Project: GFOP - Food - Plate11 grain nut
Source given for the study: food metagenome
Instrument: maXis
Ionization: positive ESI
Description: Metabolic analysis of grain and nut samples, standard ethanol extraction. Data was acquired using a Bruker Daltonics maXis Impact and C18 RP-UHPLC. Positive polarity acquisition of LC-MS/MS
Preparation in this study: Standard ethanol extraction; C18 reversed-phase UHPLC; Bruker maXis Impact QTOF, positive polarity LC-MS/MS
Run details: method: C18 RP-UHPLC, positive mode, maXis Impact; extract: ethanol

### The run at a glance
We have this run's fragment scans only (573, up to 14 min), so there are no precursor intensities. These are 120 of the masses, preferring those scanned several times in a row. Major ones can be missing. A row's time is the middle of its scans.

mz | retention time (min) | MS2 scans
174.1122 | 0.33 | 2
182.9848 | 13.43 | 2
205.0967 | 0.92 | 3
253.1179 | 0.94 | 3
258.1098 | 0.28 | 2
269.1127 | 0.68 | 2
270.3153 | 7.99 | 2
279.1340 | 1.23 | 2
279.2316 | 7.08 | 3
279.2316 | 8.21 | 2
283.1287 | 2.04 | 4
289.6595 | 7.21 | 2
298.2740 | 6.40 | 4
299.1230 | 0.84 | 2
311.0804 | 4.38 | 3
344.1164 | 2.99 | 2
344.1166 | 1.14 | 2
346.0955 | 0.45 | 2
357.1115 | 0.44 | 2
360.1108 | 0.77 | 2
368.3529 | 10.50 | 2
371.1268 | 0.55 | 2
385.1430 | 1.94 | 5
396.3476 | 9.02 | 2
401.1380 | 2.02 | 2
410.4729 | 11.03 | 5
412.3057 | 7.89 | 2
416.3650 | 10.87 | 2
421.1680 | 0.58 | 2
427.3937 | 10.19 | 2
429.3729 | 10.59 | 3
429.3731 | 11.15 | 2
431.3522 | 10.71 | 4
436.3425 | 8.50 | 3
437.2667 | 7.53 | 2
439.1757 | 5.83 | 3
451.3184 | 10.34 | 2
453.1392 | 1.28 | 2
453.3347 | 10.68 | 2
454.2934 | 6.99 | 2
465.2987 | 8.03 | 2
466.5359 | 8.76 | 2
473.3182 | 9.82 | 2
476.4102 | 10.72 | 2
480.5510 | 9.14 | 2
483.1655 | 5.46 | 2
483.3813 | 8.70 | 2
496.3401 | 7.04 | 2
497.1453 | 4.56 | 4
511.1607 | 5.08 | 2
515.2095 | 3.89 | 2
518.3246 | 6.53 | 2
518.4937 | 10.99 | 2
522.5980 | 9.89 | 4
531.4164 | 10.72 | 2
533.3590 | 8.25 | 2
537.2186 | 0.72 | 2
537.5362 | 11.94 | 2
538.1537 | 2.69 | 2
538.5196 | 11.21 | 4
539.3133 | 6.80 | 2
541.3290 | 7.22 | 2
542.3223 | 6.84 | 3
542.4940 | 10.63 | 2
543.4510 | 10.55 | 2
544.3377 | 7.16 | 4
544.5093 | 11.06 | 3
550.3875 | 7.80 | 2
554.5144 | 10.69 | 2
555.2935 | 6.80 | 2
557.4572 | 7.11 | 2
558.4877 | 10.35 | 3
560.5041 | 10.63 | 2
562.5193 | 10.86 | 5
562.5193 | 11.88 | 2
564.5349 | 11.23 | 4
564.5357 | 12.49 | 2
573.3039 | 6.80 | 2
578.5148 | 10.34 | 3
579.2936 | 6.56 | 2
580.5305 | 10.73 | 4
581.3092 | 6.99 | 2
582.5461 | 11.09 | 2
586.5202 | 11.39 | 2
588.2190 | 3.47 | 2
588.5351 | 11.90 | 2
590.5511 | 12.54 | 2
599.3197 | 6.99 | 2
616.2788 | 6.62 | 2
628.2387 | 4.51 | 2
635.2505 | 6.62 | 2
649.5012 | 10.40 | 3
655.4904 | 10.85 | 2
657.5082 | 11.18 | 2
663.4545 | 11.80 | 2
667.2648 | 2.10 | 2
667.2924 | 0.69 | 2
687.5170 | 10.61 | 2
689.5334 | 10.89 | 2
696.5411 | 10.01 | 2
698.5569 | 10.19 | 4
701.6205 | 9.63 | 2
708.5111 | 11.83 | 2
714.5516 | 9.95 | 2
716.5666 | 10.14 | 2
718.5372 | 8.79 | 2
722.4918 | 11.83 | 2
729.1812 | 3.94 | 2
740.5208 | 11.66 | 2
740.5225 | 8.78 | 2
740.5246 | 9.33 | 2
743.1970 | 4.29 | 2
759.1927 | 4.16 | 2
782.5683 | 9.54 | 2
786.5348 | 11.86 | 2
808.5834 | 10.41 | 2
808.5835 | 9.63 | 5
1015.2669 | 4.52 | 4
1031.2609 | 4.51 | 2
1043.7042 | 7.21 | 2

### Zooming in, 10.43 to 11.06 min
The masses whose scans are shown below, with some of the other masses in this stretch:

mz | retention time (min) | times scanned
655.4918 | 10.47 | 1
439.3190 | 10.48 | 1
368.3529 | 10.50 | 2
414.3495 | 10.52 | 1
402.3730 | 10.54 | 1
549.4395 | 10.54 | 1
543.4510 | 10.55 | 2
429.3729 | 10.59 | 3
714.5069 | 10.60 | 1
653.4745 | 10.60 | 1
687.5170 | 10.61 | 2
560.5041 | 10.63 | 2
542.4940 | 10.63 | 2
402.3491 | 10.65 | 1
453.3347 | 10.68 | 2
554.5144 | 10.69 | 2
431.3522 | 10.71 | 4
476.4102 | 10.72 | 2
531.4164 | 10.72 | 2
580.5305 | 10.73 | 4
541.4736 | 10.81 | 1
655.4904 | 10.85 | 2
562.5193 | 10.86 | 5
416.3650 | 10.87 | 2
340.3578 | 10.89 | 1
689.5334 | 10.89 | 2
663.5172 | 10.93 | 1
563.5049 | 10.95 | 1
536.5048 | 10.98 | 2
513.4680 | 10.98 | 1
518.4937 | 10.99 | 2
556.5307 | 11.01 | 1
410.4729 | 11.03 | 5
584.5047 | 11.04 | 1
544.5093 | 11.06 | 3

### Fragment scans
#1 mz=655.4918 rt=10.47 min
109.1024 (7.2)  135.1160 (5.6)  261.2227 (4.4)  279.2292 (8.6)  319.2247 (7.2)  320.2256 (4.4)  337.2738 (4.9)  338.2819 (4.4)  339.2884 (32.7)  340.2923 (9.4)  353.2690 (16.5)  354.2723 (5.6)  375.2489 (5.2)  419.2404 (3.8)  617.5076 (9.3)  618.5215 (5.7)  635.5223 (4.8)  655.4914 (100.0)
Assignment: Likely formula C39H68O6 ([M+Na]+, ion C39H68NaO6+). A better scan would help confirm this.
Peak formulas, by exact mass: 135.1160 C10H15+; 279.2292 C16H32NaO2+; 319.2247 C18H32NaO3+; 337.2738 C21H37O3+; 339.2884 C21H39O3+; 353.2690 C21H37O4+; 375.2489 C21H36NaO4+; 655.4914 C39H68NaO6+ (precursor)

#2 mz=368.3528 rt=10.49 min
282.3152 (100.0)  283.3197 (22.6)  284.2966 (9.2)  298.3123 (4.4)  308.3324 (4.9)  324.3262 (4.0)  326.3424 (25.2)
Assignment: Ion formula C23H46NO2+; adduct and structure open.
Peak formulas, by exact mass: 282.3152 C19H40N+ (C4H6O2 lost); 308.3324 C21H42N+ (C2H4O2 lost); 326.3424 C21H44NO+ (C2H2O lost)

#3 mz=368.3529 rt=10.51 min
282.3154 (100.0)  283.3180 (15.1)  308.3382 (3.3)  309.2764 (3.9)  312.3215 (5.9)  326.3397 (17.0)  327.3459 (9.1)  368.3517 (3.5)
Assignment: Best ion formula, uncertain: C23H46NO2+. A better scan would help confirm this.
Peak formulas, by exact mass: 282.3154 C19H40N+ (C4H6O2 lost); 368.3517 C23H46NO2+ (precursor)

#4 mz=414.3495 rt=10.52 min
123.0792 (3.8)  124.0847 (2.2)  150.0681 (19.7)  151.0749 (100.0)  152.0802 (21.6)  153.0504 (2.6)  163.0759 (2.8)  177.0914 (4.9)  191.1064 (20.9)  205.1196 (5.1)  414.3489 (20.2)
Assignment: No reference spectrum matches. Candidate ion formulas, none certain: C24H49NO2P+, score 0.19.

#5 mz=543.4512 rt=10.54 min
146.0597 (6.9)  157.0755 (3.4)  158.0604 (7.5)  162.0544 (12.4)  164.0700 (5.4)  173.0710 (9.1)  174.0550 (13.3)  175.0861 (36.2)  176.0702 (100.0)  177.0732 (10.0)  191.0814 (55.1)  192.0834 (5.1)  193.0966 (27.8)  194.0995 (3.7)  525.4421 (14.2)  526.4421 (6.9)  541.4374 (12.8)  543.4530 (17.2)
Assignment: Likely formula C34H58N2O3 ([M+H]+, ion C34H59N2O3+).
Chance of each structure for C34H58N2O3 [M+H]+: n-lignoceroyl-4,5-dihydroxytryptamine, CCCCCCCCCCCCCCCCCCCCCCCC(=O)NCCc1c[nH]c2ccc(O)c(O)c12 0.27; CCCCCCCCCCCCCCCCCCCCCCCC(=O)NCCc1c[nH]c2cc(O)c(O)cc12 (in silico) 0.06; CCCCCCCCCCCCCCCCCCCCCCCC(=O)NCCc1c[nH]c2c(O)cc(O)cc12 (in silico) 0.04; N-[2-(4,5-dihydroxy-1H-indol-2-yl)ethyl]tetracosanamide, CCCCCCCCCCCCCCCCCCCCCCCC(=O)NCCc1cc2c(O)c(O)ccc2[nH]1 0.04; none of these 0.59
Peak formulas, by exact mass: 146.0597 C9H8NO+; 158.0604 C10H8NO+; 162.0544 C9H8NO2+; 164.0700 C9H10NO2+; 173.0710 C10H9N2O+; 174.0550 C10H8NO2+; 175.0861 C10H11N2O+; 176.0702 C10H10NO2+; 191.0814 C10H11N2O2+; 193.0966 C10H13N2O2+; 525.4421 C34H57N2O2+ (H2O lost); 543.4530 C34H59N2O3+ (precursor)

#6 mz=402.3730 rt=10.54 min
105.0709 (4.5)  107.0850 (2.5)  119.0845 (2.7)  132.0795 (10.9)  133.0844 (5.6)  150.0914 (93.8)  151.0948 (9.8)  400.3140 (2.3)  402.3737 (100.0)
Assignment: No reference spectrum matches. Candidate ion formulas, none certain: C27H48NO+, score 0.77. The first would be C27H47NO as [M+H]+. Small ions: 150.0914 C9H12NO+.

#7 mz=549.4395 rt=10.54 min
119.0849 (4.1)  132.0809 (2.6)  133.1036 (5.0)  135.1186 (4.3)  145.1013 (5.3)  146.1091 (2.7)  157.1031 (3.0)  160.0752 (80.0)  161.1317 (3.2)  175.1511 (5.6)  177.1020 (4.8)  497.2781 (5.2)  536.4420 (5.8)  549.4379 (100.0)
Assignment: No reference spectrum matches. Formula: undetermined. Small ions: 145.1013 C11H13+, 119.0849 C9H11+.

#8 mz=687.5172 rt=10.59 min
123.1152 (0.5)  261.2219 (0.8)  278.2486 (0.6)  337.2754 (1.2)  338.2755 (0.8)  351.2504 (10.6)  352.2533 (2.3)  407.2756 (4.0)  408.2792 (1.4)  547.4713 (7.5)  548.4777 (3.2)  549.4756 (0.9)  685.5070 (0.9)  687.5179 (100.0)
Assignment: Best ion formula, uncertain: C40H72NaO7+. This ion alone may not settle the call.
Peak formulas, by exact mass: 261.2219 C18H29O+; 351.2504 C19H36NaO4+; 407.2756 C22H40NaO5+; 687.5179 C40H72NaO7+ (precursor)

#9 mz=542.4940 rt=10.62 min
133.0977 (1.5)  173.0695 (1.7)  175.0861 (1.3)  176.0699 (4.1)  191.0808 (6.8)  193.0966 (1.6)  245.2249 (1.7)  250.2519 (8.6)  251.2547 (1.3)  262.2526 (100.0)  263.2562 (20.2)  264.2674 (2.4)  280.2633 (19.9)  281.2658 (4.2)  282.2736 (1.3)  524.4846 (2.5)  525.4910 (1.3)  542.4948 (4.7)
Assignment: Tentatively the lipid Cer 36:4;O2 (C36H65NO3, [M+H-H2O]+).
Peak formulas, by exact mass: 176.0699 C10H10NO2+; 250.2519 C17H32N+; 262.2526 C18H32N+; 280.2633 C18H34NO+; 542.4948 C36H64NO2+ (precursor)

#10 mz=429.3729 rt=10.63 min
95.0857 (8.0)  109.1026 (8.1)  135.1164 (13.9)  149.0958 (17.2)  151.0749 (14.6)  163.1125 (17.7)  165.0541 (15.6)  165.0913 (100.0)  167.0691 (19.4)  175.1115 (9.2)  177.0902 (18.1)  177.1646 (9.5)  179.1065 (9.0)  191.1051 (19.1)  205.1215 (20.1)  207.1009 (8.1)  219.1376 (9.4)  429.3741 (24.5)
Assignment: Best ion formula, uncertain: C29H49O2+.
Peak formulas, by exact mass: 95.0857 C7H11+; 135.1164 C10H15+; 149.0958 C10H13O+; 151.0749 C9H11O2+; 163.1125 C11H15O+; 165.0913 C10H13O2+; 175.1115 C12H15O+; 177.0902 C11H13O2+; 177.1646 C13H21+; 179.1065 C11H15O2+; 205.1215 C13H17O2+; 219.1376 C14H19O2+; 429.3741 C29H49O2+ (precursor)

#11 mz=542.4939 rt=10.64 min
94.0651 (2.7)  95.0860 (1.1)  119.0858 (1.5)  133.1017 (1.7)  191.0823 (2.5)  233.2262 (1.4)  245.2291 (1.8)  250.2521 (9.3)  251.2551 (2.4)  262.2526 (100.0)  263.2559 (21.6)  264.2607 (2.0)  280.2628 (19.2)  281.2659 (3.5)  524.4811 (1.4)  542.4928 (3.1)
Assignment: Tentatively the lipid Cer 36:4;O2 (C36H65NO3, [M+H-H2O]+).
Peak formulas, by exact mass: 250.2521 C17H32N+; 262.2526 C18H32N+; 280.2628 C18H34NO+; 542.4928 C36H64NO2+ (precursor)

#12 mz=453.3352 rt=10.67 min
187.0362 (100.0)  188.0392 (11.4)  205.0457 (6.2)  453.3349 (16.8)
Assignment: Best ion formula, uncertain: C28H46NaO3+.
Chance of each structure for C28H46O3 [M+Na]+: Cc1c(O)cc2c(c1C=O)OC(C)(CCCC(C)CCCC(C)CCCC(C)C)CC2 0.11; Cc1cc(O)c(C=O)c2c1OC(C)(CCCC(C)CCCC(C)CCCC(C)C)CC2 0.10; CC(=O)c1c(O)ccc2c1OC(C)(CCCC(C)CCCC(C)CCCC(C)C)CC2 0.06; CC(=O)c1cc2c(cc1O)OC(C)(CCCC(C)CCCC(C)CCCC(C)C)CC2 0.04; none of these 0.69
Peak formulas, by exact mass: 187.0362 C9H8NaO3+; 453.3349 C28H46NaO3+ (precursor)

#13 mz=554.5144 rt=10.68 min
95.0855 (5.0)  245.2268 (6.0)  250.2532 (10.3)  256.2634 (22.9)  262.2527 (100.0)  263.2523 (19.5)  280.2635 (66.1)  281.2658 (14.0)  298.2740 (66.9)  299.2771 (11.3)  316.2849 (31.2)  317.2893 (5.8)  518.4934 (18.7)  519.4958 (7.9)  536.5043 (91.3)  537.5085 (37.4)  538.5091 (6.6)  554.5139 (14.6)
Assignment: Tentatively the lipid Cer 34:1;O3 (C34H67NO4, [M+H]+).
Peak formulas, by exact mass: 95.0855 C7H11+; 245.2268 C18H29+; 250.2532 C17H32N+; 256.2634 C16H34NO+; 262.2527 C18H32N+; 280.2635 C18H34NO+; 298.2740 C18H36NO2+; 316.2849 C18H38NO3+; 518.4934 C34H64NO2+ (2 H2O lost); 536.5043 C34H66NO3+ (H2O lost); 554.5139 C34H68NO4+ (precursor)

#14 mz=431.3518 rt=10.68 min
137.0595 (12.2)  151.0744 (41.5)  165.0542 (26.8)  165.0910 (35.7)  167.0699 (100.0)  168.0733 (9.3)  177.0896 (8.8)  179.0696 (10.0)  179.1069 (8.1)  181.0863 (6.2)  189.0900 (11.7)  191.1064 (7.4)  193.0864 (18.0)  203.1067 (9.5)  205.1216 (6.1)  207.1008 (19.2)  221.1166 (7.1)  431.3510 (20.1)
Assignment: Best ion formula, uncertain: C28H47O3+.
Peak formulas, by exact mass: 137.0595 C8H9O2+; 151.0744 C9H11O2+; 165.0542 C9H9O3+; 165.0910 C10H13O2+; 167.0699 C9H11O3+; 179.0696 C10H11O3+; 179.1069 C11H15O2+; 181.0863 C10H13O3+; 189.0900 C12H13O2+; 191.1064 C12H15O2+; 193.0864 C11H13O3+; 203.1067 C13H15O2+; 205.1216 C13H17O2+; 207.1008 C12H15O3+; 221.1166 C13H17O3+; 431.3510 C28H47O3+ (precursor)

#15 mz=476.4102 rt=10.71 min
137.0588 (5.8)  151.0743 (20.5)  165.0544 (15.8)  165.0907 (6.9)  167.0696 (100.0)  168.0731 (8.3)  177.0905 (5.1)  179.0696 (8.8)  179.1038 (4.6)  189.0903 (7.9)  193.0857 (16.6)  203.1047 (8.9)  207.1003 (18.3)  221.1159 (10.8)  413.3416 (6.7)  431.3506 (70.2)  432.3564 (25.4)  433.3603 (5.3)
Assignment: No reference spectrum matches. Candidate ion formulas, none certain: C30H54NO3+, score 0.73. The first would be C30H53NO3 as [M+H]+. Under C30H54NO3+: fragments: 431.3506 C28H47O3+, 413.3416 C28H45O2+, 221.1159 C13H17O3+, 207.1003 C12H15O3+, 193.0857 C11H13O3+, 189.0903 C12H13O2+, 179.0696 C10H11O3+, 177.0905 C11H13O2+, 167.0696 C9H11O3+, 165.0907 C10H13O2+, 165.0544 C9H9O3+, 151.0743 C9H11O2+, 137.0588 C8H9O2+. Losses from the precursor: C2H7N to 431.3506.

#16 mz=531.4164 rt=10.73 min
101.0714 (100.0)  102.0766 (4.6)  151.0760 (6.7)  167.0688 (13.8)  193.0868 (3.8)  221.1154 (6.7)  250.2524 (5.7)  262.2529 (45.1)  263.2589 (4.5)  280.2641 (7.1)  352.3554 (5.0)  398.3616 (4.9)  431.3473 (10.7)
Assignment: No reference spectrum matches. Formula: undetermined. Small ions: 151.0760 C9H11O2+, 101.0714 C4H9N2O+.

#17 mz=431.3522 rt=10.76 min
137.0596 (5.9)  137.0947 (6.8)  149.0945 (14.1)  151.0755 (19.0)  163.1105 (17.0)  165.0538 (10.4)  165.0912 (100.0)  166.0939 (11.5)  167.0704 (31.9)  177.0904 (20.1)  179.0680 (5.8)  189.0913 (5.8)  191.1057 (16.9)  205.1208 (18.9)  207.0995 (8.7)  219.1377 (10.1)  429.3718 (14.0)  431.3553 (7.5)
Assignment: Best ion formula, uncertain: C28H47O3+. A better scan would help confirm this.
Chance of each structure for C28H46O3 [M+H]+: CC1=C(C)C2=C(CCC(C)(CCCC(C)CCCC(C)CCCC(C)C)O2)C(=O)C1=O 0.07; CC(=CCC1=C(O)C(C)=C(C)C(=O)C1=O)CCCC(C)CCCC(C)CCCC(C)C 0.04; Cc1c(O)cc2c(c1C)OC(C)(CCCC(C)CCCC(C)CCCC(C)C)CC2=O 0.03; none of these 0.86
Peak formulas, by exact mass: 137.0596 C8H9O2+; 151.0755 C9H11O2+; 165.0538 C9H9O3+; 165.0912 C10H13O2+; 167.0704 C9H11O3+; 177.0904 C11H13O2+; 189.0913 C12H13O2+; 191.1057 C12H15O2+; 219.1377 C14H19O2+; 431.3553 C28H47O3+ (precursor)

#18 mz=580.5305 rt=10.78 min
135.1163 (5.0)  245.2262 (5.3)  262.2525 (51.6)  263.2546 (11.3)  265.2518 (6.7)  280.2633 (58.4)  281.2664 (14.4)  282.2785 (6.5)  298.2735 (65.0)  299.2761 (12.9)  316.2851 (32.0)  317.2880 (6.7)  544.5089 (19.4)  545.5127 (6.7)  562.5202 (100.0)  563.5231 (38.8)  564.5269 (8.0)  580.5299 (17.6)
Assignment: Tentatively the lipid Cer 36:2;O3 (C36H69NO4, [M+H]+).
Peak formulas, by exact mass: 135.1163 C10H15+; 245.2262 C18H29+; 262.2525 C18H32N+; 265.2518 C18H33O+; 280.2633 C18H34NO+; 282.2785 C18H36NO+; 298.2735 C18H36NO2+; 316.2851 C18H38NO3+; 544.5089 C36H66NO2+ (2 H2O lost); 562.5202 C36H68NO3+ (H2O lost); 580.5299 C36H70NO4+ (precursor)

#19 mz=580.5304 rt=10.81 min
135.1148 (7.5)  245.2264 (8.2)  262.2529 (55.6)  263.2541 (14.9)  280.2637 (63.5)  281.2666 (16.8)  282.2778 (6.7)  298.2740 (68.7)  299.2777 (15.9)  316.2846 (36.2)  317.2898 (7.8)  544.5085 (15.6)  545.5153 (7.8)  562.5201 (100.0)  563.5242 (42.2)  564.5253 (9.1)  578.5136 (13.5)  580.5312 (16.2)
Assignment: Tentatively the lipid Cer 36:2;O3 (C36H69NO4, [M+H]+).
Peak formulas, by exact mass: 245.2264 C18H29+; 262.2529 C18H32N+; 280.2637 C18H34NO+; 282.2778 C18H36NO+; 298.2740 C18H36NO2+; 316.2846 C18H38NO3+; 544.5085 C36H66NO2+ (2 H2O lost); 562.5201 C36H68NO3+ (H2O lost); 580.5312 C36H70NO4+ (precursor)

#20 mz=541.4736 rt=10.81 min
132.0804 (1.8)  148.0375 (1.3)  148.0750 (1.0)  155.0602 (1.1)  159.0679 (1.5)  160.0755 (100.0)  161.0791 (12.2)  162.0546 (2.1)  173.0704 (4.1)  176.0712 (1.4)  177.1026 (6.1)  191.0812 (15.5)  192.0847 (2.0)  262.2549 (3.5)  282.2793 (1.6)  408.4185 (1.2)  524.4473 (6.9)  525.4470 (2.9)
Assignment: Likely N-[2-(5-hydroxy-1H-indol-3-yl)ethyl]pentacosanamide, CCCCCCCCCCCCCCCCCCCCCCCCC(=O)NCCc1c[nH]c2ccc(O)cc12 or a close isomer (C35H60N2O2, [M+H]+).
Peak formulas, by exact mass: 160.0755 C10H10NO+; 173.0704 C10H9N2O+; 177.1026 C10H13N2O+; 191.0812 C10H11N2O2+; 524.4473 C35H58NO2+ (NH3 lost)

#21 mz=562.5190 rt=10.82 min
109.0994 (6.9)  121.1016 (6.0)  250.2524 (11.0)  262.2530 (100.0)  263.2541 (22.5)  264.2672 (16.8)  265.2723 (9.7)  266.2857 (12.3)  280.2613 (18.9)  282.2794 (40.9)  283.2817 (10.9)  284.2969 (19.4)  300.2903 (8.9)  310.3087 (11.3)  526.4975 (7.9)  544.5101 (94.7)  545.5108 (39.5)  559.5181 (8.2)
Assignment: Tentatively the lipid Cer 36:3;O2 (C36H67NO3, [M+H]+).
Peak formulas, by exact mass: 121.1016 C9H13+; 250.2524 C17H32N+; 262.2530 C18H32N+; 264.2672 C18H34N+; 282.2794 C18H36NO+; 300.2903 C18H38NO2+; 310.3087 C20H40NO+; 526.4975 C36H64NO+ (2 H2O lost); 544.5101 C36H66NO2+ (H2O lost)

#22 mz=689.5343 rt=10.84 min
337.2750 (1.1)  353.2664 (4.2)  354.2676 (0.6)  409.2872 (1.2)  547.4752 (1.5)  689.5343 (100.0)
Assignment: Best ion formula, uncertain: C40H74NaO7+.
Peak formulas, by exact mass: 337.2750 C21H37O3+; 689.5343 C40H74NaO7+ (precursor)

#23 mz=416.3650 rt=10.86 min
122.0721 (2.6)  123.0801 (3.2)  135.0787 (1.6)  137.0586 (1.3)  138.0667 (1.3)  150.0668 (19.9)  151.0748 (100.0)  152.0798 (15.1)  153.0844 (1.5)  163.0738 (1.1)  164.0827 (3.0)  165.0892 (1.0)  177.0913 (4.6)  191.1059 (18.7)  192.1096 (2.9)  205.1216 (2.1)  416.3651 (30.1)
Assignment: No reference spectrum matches. Candidate ion formulas, none certain: C24H51NO2P+, score 0.12.

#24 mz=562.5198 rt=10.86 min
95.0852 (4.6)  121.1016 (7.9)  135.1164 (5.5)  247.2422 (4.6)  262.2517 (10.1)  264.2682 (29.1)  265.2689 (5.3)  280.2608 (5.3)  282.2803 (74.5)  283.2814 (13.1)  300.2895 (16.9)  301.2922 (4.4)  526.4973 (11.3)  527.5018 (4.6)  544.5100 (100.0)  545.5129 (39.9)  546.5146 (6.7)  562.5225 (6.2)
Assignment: Tentatively the lipid Cer 36:3;O2 (C36H67NO3, [M+H]+).
Peak formulas, by exact mass: 95.0852 C7H11+; 121.1016 C9H13+; 135.1164 C10H15+; 247.2422 C18H31+; 262.2517 C18H32N+; 264.2682 C18H34N+; 300.2895 C18H38NO2+; 526.4973 C36H64NO+ (2 H2O lost); 544.5100 C36H66NO2+ (H2O lost); 562.5225 C36H68NO3+ (precursor)

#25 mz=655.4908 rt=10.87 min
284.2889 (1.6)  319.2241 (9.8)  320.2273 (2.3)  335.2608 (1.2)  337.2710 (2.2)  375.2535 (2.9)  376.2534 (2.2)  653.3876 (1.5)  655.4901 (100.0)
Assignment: Likely formula C39H68O6 ([M+Na]+, ion C39H68NaO6+). A better scan would help confirm this.
Peak formulas, by exact mass: 319.2241 C18H32NaO3+; 337.2710 C19H38NaO3+; 375.2535 C23H35O4+; 655.4901 C39H68NaO6+ (precursor)

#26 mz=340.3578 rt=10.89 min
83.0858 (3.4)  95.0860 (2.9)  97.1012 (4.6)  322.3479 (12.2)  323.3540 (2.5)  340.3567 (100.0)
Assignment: Likely formula C22H45NO ([M+H]+, ion C22H46NO+).
Chance of each structure for C22H45NO [M+H]+: 1-aminodocos-13-en-2-ol, CCCCCCCCC=CCCCCCCCCCCC(O)CN 0.22; none of these 0.78
Peak formulas, by exact mass: 83.0858 C6H11+; 95.0860 C7H11+; 97.1012 C7H13+; 322.3479 C22H44N+ (H2O lost); 340.3567 C22H46NO+ (precursor)

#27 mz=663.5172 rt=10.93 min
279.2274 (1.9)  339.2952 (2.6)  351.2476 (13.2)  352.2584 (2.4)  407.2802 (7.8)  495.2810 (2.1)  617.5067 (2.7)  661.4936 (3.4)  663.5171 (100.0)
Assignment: Best ion formula, uncertain: C38H72NaO7+. This ion alone may not settle the call.

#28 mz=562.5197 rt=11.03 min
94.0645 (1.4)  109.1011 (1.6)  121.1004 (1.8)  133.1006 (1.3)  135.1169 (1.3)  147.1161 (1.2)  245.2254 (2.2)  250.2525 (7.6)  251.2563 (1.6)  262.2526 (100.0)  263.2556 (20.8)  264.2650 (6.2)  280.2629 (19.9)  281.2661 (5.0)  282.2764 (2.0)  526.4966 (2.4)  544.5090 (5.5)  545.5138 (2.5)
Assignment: Probably Cer 36:3;O2, C36H67NO3, as [M+H]+.
Peak formulas, by exact mass: 250.2525 C17H32N+; 262.2526 C18H32N+; 280.2629 C18H34NO+; 544.5090 C36H66NO2+ (H2O lost)

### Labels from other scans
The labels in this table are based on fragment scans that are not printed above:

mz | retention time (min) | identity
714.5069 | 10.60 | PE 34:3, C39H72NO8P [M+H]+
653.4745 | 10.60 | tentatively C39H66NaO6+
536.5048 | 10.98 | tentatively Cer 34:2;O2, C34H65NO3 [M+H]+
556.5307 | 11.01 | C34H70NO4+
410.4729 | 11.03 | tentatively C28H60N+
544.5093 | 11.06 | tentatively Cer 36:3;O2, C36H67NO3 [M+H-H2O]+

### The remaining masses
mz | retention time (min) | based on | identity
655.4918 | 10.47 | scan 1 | probably C39H68O6 [M+Na]+
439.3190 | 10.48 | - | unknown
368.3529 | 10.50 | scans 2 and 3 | C23H46NO2+
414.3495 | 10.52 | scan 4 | unknown
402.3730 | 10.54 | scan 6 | unknown
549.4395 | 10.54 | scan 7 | unknown
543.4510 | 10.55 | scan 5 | probably C34H58N2O3 [M+H]+
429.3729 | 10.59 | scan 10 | tentatively C29H49O2+
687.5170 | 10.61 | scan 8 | tentatively C40H72NaO7+
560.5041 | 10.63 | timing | probably [M+H]+ of the molecule that gives 542.4940 (tentatively Cer 36:4;O2)
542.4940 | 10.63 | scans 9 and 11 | tentatively Cer 36:4;O2, C36H65NO3 [M+H-H2O]+
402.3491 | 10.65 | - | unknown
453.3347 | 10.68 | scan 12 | tentatively C28H46NaO3+
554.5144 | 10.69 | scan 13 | tentatively Cer 34:1;O3, C34H67NO4 [M+H]+
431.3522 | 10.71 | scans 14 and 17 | tentatively C28H47O3+
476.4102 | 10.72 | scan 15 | unknown
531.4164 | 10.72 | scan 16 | unknown
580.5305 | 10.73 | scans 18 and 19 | tentatively Cer 36:2;O3, C36H69NO4 [M+H]+
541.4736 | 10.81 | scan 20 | likely N-[2-(5-hydroxy-1H-indol-3-yl)ethyl]pentacosanamide or an isomer, C35H60N2O2 [M+H]+
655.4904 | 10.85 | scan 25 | probably C39H68O6 [M+Na]+
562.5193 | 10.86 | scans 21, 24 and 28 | likely Cer 36:3;O2, C36H67NO3 [M+H]+
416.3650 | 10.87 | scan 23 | unknown
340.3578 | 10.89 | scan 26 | probably C22H45NO [M+H]+
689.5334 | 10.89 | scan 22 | tentatively C40H74NaO7+
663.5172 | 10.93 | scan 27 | tentatively C38H72NaO7+
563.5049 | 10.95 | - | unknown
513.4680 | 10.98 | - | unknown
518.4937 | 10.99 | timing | probably [M+H-H2O]+ of the molecule that gives 536.5048 (tentatively Cer 34:2;O2)
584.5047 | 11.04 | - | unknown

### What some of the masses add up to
- At 10.63 min, 2 masses probably come from one molecule, tentatively Cer 36:4;O2 (C36H65NO3): 542.4940 [M+H-H2O]+ and 560.5041 [M+H]+.
- At 10.98 min, 2 masses probably come from one molecule, tentatively Cer 34:2;O2 (C34H65NO3): 536.5048 [M+H]+ and 518.4937 [M+H-H2O]+.